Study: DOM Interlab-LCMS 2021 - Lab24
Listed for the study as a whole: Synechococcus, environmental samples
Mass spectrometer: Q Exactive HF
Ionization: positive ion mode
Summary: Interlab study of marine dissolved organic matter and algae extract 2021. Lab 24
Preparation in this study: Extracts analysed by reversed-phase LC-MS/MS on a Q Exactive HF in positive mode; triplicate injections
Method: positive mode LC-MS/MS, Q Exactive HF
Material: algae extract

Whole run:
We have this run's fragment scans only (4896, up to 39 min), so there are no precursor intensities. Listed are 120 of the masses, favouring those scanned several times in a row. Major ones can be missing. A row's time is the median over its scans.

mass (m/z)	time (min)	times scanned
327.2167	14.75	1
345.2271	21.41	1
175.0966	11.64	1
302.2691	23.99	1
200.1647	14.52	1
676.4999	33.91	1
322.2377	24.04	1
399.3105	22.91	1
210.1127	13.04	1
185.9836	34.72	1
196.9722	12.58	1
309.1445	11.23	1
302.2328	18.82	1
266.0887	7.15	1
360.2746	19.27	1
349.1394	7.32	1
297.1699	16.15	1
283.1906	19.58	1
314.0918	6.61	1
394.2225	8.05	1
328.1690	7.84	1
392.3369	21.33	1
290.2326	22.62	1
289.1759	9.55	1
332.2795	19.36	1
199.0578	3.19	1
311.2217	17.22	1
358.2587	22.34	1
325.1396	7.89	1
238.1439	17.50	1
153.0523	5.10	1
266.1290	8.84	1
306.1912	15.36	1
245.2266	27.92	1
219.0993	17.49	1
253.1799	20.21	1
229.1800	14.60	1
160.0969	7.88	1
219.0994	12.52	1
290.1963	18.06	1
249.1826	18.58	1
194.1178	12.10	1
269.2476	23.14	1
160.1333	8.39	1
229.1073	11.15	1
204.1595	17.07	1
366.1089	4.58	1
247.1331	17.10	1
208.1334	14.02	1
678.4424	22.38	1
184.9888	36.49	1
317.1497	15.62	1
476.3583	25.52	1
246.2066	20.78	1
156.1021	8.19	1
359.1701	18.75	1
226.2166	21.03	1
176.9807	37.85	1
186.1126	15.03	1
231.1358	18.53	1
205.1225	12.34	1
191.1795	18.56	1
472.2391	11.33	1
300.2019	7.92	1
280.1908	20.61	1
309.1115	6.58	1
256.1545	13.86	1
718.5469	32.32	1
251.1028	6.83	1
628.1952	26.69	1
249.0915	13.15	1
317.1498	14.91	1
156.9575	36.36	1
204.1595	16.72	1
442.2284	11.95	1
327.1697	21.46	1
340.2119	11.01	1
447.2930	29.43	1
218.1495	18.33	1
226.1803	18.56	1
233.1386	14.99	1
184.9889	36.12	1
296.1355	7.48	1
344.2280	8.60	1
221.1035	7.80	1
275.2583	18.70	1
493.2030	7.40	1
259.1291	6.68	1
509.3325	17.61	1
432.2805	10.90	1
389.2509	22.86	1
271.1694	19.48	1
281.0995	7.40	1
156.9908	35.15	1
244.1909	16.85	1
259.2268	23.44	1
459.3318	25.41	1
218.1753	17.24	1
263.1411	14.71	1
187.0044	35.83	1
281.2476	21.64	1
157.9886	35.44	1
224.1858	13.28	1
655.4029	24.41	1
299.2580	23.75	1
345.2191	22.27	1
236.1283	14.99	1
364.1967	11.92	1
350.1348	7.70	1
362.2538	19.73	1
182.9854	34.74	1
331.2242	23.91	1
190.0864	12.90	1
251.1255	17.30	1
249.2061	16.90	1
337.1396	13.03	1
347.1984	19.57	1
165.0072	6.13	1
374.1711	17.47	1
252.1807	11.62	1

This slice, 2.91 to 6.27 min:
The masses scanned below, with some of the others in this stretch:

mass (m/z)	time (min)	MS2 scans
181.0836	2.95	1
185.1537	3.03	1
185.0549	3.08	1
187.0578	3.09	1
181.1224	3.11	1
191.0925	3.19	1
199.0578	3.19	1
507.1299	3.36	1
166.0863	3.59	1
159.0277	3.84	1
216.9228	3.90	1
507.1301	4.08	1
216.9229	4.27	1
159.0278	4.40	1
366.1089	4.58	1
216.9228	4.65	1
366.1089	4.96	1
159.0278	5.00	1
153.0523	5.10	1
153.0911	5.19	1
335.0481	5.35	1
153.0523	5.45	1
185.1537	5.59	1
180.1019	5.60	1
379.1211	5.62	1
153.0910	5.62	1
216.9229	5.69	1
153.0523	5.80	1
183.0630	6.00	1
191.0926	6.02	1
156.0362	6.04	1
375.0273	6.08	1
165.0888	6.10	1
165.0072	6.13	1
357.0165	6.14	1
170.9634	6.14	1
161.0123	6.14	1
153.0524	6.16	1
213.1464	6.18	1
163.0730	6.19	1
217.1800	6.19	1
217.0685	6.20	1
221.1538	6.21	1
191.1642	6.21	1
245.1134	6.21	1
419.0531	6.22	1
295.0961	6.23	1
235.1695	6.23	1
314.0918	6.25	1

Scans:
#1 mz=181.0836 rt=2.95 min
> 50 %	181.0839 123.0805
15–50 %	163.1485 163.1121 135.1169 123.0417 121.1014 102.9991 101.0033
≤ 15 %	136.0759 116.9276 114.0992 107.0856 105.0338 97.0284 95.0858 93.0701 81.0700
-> Ion formula probably C8H14NaO3+. This ion alone may not settle the call.

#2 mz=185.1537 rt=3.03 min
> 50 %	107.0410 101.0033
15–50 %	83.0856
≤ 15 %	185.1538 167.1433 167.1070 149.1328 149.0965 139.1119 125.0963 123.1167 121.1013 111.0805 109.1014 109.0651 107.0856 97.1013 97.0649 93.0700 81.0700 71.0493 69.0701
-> Likely formula C11H20O2 ([M+H]+, ion C11H21O2+).

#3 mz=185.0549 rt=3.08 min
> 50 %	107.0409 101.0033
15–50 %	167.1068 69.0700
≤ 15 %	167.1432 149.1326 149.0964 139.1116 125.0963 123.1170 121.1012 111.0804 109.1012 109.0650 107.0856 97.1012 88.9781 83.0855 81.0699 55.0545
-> Small ions: 55.0545 C4H7+.

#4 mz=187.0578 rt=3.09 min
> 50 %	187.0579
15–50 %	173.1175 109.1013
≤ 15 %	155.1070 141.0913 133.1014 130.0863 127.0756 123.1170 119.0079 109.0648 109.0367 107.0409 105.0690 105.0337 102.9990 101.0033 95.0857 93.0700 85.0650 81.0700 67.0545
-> Ion formula probably C6H12NaO5+. This ion alone may not settle the call.

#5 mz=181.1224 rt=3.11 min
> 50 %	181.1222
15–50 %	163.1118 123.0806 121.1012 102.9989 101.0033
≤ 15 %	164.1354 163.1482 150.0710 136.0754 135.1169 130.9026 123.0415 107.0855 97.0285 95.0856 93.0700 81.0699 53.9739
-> [M+H]+ of C11H16O2; a weak lead is Dihydroactinidiolide, CC1(C)CCCC2(C)OC(=O)C=C12 or something close to it.
Peak formulas, by exact mass:
- 81.0699 C6H9+
- 93.0700 C7H9+ loss of C4H8O2
- 95.0856 C7H11+ loss of C4H6O2
- 97.0285 C5H5O2+ loss of C6H12
- 107.0855 C8H11+ loss of C3H6O2
- 123.0806 C8H11O+ loss of C3H6O
- 135.1169 C10H15+ loss of CH2O2
- 163.1118 C11H15O+ loss of H2O
- 181.1222 C11H17O2+ (precursor)
Structure candidates for C11H16O2 [M+H]+, most likely first:
- Dihydroactinidiolide, CC1(C)CCCC2(C)OC(=O)C=C12 0.43
- 5-(but-3-en-1-yl)-3-propylfuran-2(5H)-one, C=CCCC1C=C(CCC)C(=O)O1 0.04
- other 0.53

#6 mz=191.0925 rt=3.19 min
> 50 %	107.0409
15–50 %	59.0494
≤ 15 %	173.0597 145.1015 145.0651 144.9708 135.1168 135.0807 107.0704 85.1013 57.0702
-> Neutral losses: C5H8O4 to 59.0494. Small ions: 145.1015 C11H13+, 135.0807 C9H11O+, 107.0704 C4H11O3+, 85.1013 C6H13+, 59.0494 C3H7O+, 57.0702 C4H9+.

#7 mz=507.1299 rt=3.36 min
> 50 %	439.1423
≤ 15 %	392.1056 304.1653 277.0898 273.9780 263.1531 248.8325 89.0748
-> Ranked ion formulas (unconfirmed): C23H22F3N4O4S+ 0.18.

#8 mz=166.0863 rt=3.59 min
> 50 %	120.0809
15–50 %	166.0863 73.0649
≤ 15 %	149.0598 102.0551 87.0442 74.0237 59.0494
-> Likely Phenylalanine, NC(Cc1ccccc1)C(=O)O (C9H11NO2, [M+H]+).
Peak formulas, by exact mass:
- 59.0494 C3H7O+
- 73.0649 C4H9O+ loss of C5H3NO
- 74.0237 C2H4NO2+ loss of C7H8
- 87.0442 C4H7O2+ loss of C5H5N
- 102.0551 C4H8NO2+ loss of C5H4
- 120.0809 C8H10N+ phenylalanine immonium
- 149.0598 C9H9O2+ loss of NH3
- 166.0863 C9H12NO2+ (precursor)
Structure candidates for C9H11NO2 [M+H]+, most likely first:
- Phenylalanine, NC(Cc1ccccc1)C(=O)O 0.89
- other 0.11

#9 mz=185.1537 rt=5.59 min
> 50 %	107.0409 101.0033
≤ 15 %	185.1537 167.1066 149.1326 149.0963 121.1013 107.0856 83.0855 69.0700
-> Likely formula C11H20O2 ([M+H]+, ion C11H21O2+).

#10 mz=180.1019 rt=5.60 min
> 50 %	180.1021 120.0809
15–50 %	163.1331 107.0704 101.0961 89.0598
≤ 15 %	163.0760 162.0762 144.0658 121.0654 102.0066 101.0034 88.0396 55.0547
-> [M+H]+ of C10H13NO2; a weak lead is Methyl l-phenylalaninate, COC(=O)C(N)Cc1ccccc1 or something close to it.
Peak formulas, by exact mass:
- 55.0547 C4H7+
- 88.0396 C3H6NO2+ loss of C7H8
- 120.0809 C8H10N+ loss of C2H4O2
- 121.0654 C8H9O+ loss of C2H5NO
- 163.0760 C10H11O2+ loss of NH3
- 180.1021 C10H14NO2+ (precursor)
Structure candidates for C10H13NO2 [M+H]+, most likely first:
- Methyl l-phenylalaninate, COC(=O)C(N)Cc1ccccc1 0.35
- other 0.65

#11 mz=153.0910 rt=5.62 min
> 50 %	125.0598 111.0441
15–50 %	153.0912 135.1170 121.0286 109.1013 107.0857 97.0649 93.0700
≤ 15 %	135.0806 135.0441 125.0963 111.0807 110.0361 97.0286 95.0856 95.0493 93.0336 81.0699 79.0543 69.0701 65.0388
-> The ion is C9H13O2+.
Peak formulas, by exact mass:
- 65.0388 C5H5+ loss of C4H8O2
- 69.0701 C5H9+ loss of C4H4O2
- 79.0543 C6H7+ loss of C3H6O2
- 81.0699 C6H9+ loss of C3H4O2
- 93.0336 C6H5O+ loss of C3H8O
- 93.0700 C7H9+ loss of C2H4O2
- 95.0493 C6H7O+ loss of C3H6O
- 95.0856 C7H11+ loss of C2H2O2
- 97.0286 C5H5O2+ loss of C4H8
- 97.0649 C6H9O+ loss of C3H4O
- 107.0857 C8H11+ loss of CH2O2
- 109.1013 C8H13+ loss of CO2
- 111.0441 C6H7O2+ loss of C3H6
- 111.0807 C7H11O+ loss of C2H2O
- 125.0598 C7H9O2+ loss of C2H4
- 125.0963 C8H13O+ loss of CO
- 135.0806 C9H11O+ loss of H2O
- 153.0912 C9H13O2+ (precursor)

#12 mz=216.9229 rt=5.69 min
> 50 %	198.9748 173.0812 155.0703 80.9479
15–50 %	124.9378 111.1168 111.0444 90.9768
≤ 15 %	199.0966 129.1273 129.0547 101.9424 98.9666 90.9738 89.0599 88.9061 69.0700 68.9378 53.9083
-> Not annotated.

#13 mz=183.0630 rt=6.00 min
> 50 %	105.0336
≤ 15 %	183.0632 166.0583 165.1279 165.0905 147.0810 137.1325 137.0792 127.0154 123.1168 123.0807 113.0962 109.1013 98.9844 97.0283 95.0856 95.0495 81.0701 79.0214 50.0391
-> Ion formula probably C7H12NaO4+.
Peak formulas, by exact mass:
- 81.0701 C6H9+
- 95.0495 C6H7O+
- 97.0283 C5H5O2+
- 105.0336 C7H5O+
- 183.0632 C7H12NaO4+ (precursor)
Structure candidates for C7H12O4 [M+Na]+, most likely first:
- 3,3-Dimethylglutaric acid, CC(C)(CC(=O)O)CC(=O)O 0.08
- 2,2-dimethylglutaric acid, CC(C)(CCC(=O)O)C(=O)O 0.06
- other 0.86

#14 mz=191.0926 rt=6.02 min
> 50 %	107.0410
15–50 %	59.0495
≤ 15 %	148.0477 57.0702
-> Neutral losses: C5H8O4 to 59.0495. Small ions: 59.0495 C3H7O+, 57.0702 C4H9+.

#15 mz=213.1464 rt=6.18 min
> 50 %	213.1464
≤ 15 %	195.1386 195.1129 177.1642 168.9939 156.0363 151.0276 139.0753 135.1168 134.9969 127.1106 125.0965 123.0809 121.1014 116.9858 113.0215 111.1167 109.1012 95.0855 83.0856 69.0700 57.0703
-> Ion formula probably C10H22NaO3+. This ion alone may not settle the call.

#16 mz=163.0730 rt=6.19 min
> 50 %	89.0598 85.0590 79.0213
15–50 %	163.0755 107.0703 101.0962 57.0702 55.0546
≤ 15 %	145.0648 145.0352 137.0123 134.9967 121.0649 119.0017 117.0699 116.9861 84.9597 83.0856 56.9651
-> Likely formula C10H10O2 ([M+H]+, ion C10H11O2+). Much of the strong signal is not assigned to this ion.

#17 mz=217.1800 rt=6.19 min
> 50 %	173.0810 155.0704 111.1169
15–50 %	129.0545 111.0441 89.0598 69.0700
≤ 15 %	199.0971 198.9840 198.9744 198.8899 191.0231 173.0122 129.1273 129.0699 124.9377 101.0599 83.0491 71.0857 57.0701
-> Likely formula C12H24O3 ([M+H]+, ion C12H25O3+).

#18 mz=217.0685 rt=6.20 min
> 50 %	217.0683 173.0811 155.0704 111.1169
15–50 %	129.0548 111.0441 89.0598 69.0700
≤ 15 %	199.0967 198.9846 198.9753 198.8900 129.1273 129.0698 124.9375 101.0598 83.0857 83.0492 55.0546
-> Ion formula probably C7H14NaO6+. This ion alone may not settle the call.

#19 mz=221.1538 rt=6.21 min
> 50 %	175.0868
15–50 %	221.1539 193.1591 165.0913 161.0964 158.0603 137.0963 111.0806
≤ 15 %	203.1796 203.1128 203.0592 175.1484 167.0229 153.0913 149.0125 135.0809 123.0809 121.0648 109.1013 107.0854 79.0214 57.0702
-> Likely formula C14H20O2 ([M+H]+, ion C14H21O2+).
Peak formulas, by exact mass:
- 57.0702 C4H9+
- 107.0854 C8H11+
- 109.1013 C8H13+
- 111.0806 C7H11O+
- 121.0648 C8H9O+
- 123.0809 C8H11O+ loss of C6H10O
- 135.0809 C9H11O+ loss of C5H10O
- 137.0963 C9H13O+ loss of C5H8O
- 153.0913 C9H13O2+ loss of C5H8
- 161.0964 C11H13O+ loss of C3H8O
- 165.0913 C10H13O2+ loss of C4H8
- 175.1484 C13H19+ loss of CH2O2
- 193.1591 C13H21O+ loss of CO
- 221.1539 C14H21O2+ (precursor)

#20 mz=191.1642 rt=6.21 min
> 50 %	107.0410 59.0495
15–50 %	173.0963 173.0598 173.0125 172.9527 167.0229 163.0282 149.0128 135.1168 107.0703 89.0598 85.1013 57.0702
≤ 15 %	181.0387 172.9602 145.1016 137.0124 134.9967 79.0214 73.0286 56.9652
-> Likely formula C10H22O3 ([M+H]+, ion C10H23O3+).

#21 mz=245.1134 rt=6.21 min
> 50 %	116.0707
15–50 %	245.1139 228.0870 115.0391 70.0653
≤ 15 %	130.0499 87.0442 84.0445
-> [M+H]+ of C10H16N2O5; best candidate, uncertain: gamma-Glutamylproline, NC(CCC(=O)N1CCCC1C(=O)O)C(=O)O.
Peak formulas, by exact mass:
- 70.0653 C4H8N+
- 84.0445 C4H6NO+
- 87.0442 C4H7O2+
- 115.0391 C5H7O3+
- 116.0707 C5H10NO2+
- 130.0499 C5H8NO3+
- 228.0870 C10H14NO5+ loss of NH3
- 245.1139 C10H17N2O5+ (precursor)
Structure candidates for C10H16N2O5 [M+H]+, most likely first:
- gamma-Glutamylproline, NC(CCC(=O)N1CCCC1C(=O)O)C(=O)O 0.61
- Glu-Pro, NC(CCC(=O)O)C(=O)N1CCCC1C(=O)O 0.04
- other 0.35

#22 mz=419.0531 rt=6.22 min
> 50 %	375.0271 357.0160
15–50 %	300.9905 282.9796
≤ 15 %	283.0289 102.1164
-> Ranked ion formulas (unconfirmed): C20H16ClO8+ 0.22.

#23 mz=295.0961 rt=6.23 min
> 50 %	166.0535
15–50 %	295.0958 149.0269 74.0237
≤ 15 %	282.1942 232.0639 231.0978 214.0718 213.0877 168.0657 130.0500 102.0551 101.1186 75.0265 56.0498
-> [M+H]+ of C10H18N2O6S; best candidate, uncertain: gamma-Glutamyl-methionine sulfoxide, C[S+]([O-])CCC(NC(=O)CCC(N)C(=O)O)C(=O)O.
Peak formulas, by exact mass:
- 56.0498 C3H6N+
- 74.0237 C2H4NO2+
- 102.0551 C4H8NO2+
- 130.0500 C5H8NO3+
- 149.0269 C5H9O3S+
- 166.0535 C5H12NO3S+
- 168.0657 C8H10NO3+
- 213.0877 C9H13N2O4+
- 214.0718 C9H12NO5+
- 231.0978 C9H15N2O5+ loss of CH4OS
- 232.0639 C9H14NO4S+ loss of CH5NO2
- 295.0958 C10H19N2O6S+ (precursor)
Structure candidates for C10H18N2O6S [M+H]+, most likely first:
- gamma-Glutamyl-methionine sulfoxide, C[S+]([O-])CCC(NC(=O)CCC(N)C(=O)O)C(=O)O 0.54
- C[S+]([O-])CCC(NC(=O)C(N)CCC(=O)O)C(=O)O 0.04
- other 0.42

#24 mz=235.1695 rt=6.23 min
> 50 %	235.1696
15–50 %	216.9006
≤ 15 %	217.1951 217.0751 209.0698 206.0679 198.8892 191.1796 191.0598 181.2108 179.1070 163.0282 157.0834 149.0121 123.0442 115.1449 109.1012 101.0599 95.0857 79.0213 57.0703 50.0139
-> Ion formula probably C15H23O2+. A better scan would help confirm this.

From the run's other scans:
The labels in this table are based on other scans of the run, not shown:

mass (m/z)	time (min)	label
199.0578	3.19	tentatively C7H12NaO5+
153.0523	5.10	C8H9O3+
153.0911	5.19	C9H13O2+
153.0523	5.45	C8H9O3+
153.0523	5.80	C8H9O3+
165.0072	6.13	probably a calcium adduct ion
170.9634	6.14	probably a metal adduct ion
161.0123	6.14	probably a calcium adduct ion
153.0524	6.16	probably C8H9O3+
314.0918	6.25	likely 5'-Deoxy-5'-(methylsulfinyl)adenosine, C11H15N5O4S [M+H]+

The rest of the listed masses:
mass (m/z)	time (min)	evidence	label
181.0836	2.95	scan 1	tentatively C8H14NaO3+
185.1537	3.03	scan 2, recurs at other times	probably C11H20O2 [M+H]+ (perhaps background, or a peak's tail)
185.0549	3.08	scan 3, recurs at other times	not assigned (perhaps background, or a peak's tail)
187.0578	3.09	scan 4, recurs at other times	tentatively C6H12NaO5+ (perhaps background, or a peak's tail)
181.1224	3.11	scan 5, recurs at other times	tentatively Dihydroactinidiolide or an isomer, C11H16O2 [M+H]+ (perhaps background, or a peak's tail)
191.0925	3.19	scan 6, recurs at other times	not assigned (perhaps background, or a peak's tail)
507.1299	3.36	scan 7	not assigned
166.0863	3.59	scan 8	likely Phenylalanine, C9H11NO2 [M+H]+
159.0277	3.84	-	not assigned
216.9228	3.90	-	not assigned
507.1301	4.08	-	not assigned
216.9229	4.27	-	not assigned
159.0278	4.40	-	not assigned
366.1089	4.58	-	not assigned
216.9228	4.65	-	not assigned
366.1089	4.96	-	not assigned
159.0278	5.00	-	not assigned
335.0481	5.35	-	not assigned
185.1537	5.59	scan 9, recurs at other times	probably C11H20O2 [M+H]+ (perhaps background, or a peak's tail)
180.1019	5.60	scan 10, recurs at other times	tentatively Methyl l-phenylalaninate or an isomer, C10H13NO2 [M+H]+ (perhaps background, or a peak's tail)
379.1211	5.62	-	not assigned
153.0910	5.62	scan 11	C9H13O2+
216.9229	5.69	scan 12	not assigned
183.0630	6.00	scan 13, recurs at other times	tentatively C7H12NaO4+ (perhaps background, or a peak's tail)
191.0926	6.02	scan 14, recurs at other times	not assigned (perhaps background, or a peak's tail)
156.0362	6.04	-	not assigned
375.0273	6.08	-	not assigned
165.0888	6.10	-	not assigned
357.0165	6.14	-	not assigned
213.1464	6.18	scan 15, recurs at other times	tentatively C10H22NaO3+ (perhaps background, or a peak's tail)
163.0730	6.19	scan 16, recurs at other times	probably C10H10O2 [M+H]+ (the spectrum may be mixed) (perhaps background, or a peak's tail)
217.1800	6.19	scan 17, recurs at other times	probably C12H24O3 [M+H]+ (perhaps background, or a peak's tail)
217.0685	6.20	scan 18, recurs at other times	tentatively C7H14NaO6+ (perhaps background, or a peak's tail)
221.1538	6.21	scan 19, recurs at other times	probably C14H20O2 [M+H]+ (perhaps background, or a peak's tail)
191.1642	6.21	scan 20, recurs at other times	probably C10H22O3 [M+H]+ (perhaps background, or a peak's tail)
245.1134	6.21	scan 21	tentatively gamma-Glutamylproline, C10H16N2O5 [M+H]+
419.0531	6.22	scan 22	not assigned
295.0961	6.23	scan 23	tentatively gamma-Glutamyl-methionine sulfoxide, C10H18N2O6S [M+H]+
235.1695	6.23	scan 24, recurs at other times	tentatively C15H23O2+ (perhaps background, or a peak's tail)